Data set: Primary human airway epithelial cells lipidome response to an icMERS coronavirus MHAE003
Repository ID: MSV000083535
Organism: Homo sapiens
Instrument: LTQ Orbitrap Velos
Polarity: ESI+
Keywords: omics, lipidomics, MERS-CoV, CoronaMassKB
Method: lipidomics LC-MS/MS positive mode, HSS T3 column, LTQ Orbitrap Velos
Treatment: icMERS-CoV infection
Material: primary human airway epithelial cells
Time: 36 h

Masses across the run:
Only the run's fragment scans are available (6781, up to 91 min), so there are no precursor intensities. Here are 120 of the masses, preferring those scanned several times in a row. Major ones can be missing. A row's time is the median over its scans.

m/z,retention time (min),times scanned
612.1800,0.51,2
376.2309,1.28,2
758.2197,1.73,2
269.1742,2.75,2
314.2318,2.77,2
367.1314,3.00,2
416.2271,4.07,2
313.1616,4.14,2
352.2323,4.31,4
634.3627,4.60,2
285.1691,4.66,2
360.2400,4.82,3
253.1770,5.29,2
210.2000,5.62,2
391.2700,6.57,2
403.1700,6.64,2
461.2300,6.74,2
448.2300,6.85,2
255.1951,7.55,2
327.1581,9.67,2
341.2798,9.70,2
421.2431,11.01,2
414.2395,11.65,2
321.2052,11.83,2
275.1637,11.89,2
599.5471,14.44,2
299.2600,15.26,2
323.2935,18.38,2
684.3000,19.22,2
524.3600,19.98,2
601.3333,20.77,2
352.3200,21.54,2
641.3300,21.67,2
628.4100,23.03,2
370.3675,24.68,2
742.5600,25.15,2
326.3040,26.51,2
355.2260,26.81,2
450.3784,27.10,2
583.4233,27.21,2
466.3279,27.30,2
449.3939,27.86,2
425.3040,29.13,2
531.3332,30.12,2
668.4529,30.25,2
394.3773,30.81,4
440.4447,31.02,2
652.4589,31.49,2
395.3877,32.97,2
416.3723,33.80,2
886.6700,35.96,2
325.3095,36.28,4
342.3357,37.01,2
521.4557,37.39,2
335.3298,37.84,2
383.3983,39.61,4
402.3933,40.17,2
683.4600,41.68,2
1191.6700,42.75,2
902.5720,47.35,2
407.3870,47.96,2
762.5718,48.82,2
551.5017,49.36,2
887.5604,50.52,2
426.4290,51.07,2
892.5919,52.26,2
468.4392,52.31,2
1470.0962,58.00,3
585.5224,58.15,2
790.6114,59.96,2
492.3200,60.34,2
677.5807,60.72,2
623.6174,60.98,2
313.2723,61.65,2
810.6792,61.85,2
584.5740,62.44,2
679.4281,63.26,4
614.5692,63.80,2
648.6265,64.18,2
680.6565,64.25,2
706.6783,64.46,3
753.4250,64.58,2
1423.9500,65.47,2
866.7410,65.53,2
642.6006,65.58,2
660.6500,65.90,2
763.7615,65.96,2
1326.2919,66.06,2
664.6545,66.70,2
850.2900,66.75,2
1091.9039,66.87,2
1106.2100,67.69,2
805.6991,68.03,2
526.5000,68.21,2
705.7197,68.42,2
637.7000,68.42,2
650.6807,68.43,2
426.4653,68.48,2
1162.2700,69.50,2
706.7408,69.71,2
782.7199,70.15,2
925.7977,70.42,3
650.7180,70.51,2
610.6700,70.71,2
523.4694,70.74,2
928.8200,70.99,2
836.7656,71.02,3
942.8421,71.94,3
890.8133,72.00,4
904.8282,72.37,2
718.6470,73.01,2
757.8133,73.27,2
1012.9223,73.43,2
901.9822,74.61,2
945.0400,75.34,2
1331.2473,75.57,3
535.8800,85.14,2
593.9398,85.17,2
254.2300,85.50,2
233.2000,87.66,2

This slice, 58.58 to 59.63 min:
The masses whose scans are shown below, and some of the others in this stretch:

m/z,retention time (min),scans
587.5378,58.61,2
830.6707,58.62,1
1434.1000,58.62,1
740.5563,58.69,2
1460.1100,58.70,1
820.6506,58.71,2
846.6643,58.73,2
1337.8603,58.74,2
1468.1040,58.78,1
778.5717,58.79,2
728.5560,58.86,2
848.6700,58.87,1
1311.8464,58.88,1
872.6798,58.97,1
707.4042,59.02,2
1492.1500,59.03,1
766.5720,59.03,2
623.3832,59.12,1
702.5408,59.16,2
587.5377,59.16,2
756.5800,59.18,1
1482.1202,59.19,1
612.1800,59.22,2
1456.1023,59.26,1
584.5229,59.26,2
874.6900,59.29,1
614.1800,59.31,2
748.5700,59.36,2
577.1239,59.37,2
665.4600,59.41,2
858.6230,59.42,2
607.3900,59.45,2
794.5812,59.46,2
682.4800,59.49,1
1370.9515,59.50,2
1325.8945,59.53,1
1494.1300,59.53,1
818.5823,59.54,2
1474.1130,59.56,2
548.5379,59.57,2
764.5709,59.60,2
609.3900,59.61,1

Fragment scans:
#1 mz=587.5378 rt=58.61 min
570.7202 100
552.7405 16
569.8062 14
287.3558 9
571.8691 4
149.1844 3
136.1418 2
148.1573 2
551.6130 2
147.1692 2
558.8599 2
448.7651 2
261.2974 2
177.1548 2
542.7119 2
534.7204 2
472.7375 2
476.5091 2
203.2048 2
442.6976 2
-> Ion formula probably C39H71O3+. This scan alone may not settle the call. Much of the strong signal is not assigned to this ion.

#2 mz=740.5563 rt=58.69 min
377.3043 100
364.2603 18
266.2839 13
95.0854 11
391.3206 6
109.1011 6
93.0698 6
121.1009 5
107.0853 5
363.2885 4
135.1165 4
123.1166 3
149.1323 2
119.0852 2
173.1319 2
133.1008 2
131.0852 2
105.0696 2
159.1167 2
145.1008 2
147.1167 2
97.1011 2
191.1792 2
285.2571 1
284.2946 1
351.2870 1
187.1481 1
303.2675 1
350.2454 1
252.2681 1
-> Composition C42H79NO7P+; not identified further. Estimated probability 0.99. Likely class: Glycerophospholipids.
Peak assignments: 93.0698 C7H9+ | 95.0854 C7H11+ | 107.0853 C8H11+ | 109.1011 C8H13+ | 121.1009 C9H13+ | 135.1165 C10H15+ | 266.2839 C18H36N+ | 363.2885 C23H39O3+ | 377.3043 C24H41O3+ | 391.3206 C25H43O3+

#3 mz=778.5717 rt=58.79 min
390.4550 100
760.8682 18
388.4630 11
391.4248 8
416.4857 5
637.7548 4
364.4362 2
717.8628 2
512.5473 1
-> Ion formula probably C45H81NO7P+. Much of the strong signal is not assigned to this ion.

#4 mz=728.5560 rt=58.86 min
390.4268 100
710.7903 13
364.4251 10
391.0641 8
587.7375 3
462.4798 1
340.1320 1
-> Ion formula probably C41H79NO7P+. Much of the strong signal is not assigned to this ion.

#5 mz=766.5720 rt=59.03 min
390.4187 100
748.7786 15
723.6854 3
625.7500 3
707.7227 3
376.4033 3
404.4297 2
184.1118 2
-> Likely the lipid PC 36:3 (C44H82NO8P, [M+H-H2O]+). Estimated probability 0.80.

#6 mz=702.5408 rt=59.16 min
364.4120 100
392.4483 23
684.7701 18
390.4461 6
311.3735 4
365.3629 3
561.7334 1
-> Ion formula probably C39H77NO7P+. This scan alone may not settle the call. Much of the strong signal is not assigned to this ion.

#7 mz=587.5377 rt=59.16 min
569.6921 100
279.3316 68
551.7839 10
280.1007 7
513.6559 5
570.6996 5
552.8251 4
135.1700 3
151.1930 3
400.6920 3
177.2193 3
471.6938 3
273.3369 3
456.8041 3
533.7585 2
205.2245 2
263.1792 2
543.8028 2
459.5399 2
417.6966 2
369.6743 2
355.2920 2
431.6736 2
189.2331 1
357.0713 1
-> Ion formula probably C39H71O3+. This scan alone may not settle the call. Much of the strong signal is not assigned to this ion.

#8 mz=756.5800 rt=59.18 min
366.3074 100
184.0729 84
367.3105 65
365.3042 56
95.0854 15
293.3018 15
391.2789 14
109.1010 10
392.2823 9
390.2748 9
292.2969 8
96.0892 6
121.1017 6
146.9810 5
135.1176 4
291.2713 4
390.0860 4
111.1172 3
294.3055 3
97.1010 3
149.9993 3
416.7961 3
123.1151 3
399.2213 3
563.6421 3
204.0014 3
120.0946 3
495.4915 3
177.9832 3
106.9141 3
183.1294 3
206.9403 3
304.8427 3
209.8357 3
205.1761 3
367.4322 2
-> Small ions: 121.1017 C9H13+, 109.1010 C8H13+, 95.0854 C7H11+. No formula scored well. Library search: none.

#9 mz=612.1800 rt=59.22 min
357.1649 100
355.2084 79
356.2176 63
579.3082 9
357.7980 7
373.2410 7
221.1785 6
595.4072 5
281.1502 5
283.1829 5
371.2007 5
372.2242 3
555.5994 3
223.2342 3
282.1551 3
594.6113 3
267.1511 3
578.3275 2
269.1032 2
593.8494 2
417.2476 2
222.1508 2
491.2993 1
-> Reads as siloxane background ion. This scan alone may not settle the call. Estimated probability 0.93.

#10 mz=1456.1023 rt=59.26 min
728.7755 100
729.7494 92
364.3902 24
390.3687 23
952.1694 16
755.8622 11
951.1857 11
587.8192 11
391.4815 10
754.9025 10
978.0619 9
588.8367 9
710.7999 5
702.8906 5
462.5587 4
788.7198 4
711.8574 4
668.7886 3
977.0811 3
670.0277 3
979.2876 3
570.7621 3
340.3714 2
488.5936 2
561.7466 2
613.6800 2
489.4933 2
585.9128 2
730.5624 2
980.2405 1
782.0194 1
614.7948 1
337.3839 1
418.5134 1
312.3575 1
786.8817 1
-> Ion formula probably C82H157N2O14P2+. Another ion of the same compound would help confirm this. Much of the strong signal is not assigned to this ion.

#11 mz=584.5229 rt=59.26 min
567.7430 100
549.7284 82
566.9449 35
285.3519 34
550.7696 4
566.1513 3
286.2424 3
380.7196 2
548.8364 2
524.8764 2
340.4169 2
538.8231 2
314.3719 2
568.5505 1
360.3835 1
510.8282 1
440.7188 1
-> Ion formula probably C35H70NO5+. Much of the strong signal is not assigned to this ion.

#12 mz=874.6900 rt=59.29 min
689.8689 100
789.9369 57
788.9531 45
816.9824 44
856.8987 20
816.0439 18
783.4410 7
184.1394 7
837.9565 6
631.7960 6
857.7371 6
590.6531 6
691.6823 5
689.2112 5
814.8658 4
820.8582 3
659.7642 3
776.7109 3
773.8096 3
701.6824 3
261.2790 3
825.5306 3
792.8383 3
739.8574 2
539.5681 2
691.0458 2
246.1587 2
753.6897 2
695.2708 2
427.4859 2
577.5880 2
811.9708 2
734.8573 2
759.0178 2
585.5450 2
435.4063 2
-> Ion formula probably C56H92NO6+. Much of the strong signal is not assigned to this ion.

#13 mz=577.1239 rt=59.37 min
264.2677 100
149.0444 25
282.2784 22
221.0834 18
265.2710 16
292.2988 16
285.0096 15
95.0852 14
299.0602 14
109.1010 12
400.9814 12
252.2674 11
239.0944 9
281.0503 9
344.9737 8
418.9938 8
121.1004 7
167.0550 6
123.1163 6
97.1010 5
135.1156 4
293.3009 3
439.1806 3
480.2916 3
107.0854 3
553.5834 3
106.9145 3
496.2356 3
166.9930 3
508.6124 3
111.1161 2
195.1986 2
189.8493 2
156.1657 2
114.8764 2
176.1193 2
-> Small ions: 123.1163 C9H15+, 121.1004 C9H13+, 109.1010 C8H13+, 97.1010 C7H13+, 95.0852 C7H11+. No formula scored well. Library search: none.

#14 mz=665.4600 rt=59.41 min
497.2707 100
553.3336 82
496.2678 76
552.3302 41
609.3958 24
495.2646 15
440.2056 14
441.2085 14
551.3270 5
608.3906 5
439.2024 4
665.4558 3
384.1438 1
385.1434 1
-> Precursor loses C4H8 to 609.3958. Candidate ion formulas, none certain: C38H65O9+, score 0.27. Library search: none.

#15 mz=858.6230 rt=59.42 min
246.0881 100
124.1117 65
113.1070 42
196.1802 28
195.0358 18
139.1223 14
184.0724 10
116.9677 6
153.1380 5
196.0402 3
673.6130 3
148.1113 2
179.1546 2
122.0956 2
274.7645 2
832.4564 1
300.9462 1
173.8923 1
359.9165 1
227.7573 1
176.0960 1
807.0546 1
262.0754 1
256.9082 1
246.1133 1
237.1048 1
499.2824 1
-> Small ions: 153.1380 C9H17N2+, 139.1223 C8H15N2+, 124.1117 C8H14N+, 113.1070 C6H13N2+. No formula scored well. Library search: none.

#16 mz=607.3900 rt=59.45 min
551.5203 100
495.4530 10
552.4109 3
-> Ion formula probably C38H56O4P+. This scan alone may not settle the call. Much of the strong signal is not assigned to this ion.

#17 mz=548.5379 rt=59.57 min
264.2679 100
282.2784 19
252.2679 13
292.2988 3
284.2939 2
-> [M+H-H2O]+ of Cer 18:1;O2/18:0, C36H71NO3 (rule-based lipid annotation).
Peak assignments: 252.2679 C17H34N+ | 264.2679 C18H34N+ | 282.2784 C18H36NO+

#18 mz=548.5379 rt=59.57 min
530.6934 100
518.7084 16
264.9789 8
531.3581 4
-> Composition C36H70NO2+; not identified further. This scan alone may not settle the call. Much of the strong signal is not assigned to this ion.

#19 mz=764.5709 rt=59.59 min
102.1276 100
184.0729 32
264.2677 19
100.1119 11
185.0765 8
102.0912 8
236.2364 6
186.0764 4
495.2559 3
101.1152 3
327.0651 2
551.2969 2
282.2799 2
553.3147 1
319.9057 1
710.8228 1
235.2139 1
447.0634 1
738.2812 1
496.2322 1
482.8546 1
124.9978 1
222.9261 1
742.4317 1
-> Small ions: 102.1276 C6H16N+, 100.1119 C6H14N+. No formula scored well. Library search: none.

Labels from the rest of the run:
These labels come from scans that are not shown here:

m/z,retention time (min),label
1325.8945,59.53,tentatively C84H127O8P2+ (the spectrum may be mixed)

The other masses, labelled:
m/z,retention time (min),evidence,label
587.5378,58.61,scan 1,tentatively C39H71O3+ (the spectrum may be mixed)
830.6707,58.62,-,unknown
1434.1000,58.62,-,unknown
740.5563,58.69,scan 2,C42H79NO7P+
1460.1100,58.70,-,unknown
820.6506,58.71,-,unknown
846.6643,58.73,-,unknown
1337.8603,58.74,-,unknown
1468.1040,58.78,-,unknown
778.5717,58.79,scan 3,tentatively C45H81NO7P+ (the spectrum may be mixed)
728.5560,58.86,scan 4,tentatively C41H79NO7P+ (the spectrum may be mixed)
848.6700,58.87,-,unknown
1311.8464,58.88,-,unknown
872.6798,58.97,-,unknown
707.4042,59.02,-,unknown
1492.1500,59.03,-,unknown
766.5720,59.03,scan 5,"likely PC 36:3, C44H82NO8P [M+H-H2O]+"
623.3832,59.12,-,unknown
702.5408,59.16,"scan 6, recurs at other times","tentatively C39H77NO7P+ (the spectrum may be mixed) (perhaps background, or a peak's tail)"
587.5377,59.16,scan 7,tentatively C39H71O3+ (the spectrum may be mixed)
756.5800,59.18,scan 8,unknown
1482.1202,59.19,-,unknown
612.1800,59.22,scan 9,probably a siloxane background ion
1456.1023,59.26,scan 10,tentatively C82H157N2O14P2+ (the spectrum may be mixed)
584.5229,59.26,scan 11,tentatively C35H70NO5+ (the spectrum may be mixed)
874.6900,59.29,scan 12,tentatively C56H92NO6+ (the spectrum may be mixed)
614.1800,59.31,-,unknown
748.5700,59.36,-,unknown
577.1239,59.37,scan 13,unknown
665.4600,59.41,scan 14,unknown
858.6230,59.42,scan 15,unknown
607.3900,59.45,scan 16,tentatively C38H56O4P+ (the spectrum may be mixed)
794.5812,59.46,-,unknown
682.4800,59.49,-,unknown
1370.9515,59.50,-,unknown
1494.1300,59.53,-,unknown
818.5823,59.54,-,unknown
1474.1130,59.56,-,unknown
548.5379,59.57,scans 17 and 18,"Cer 18:1;O2/18:0, C36H71NO3 [M+H-H2O]+"
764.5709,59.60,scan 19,unknown
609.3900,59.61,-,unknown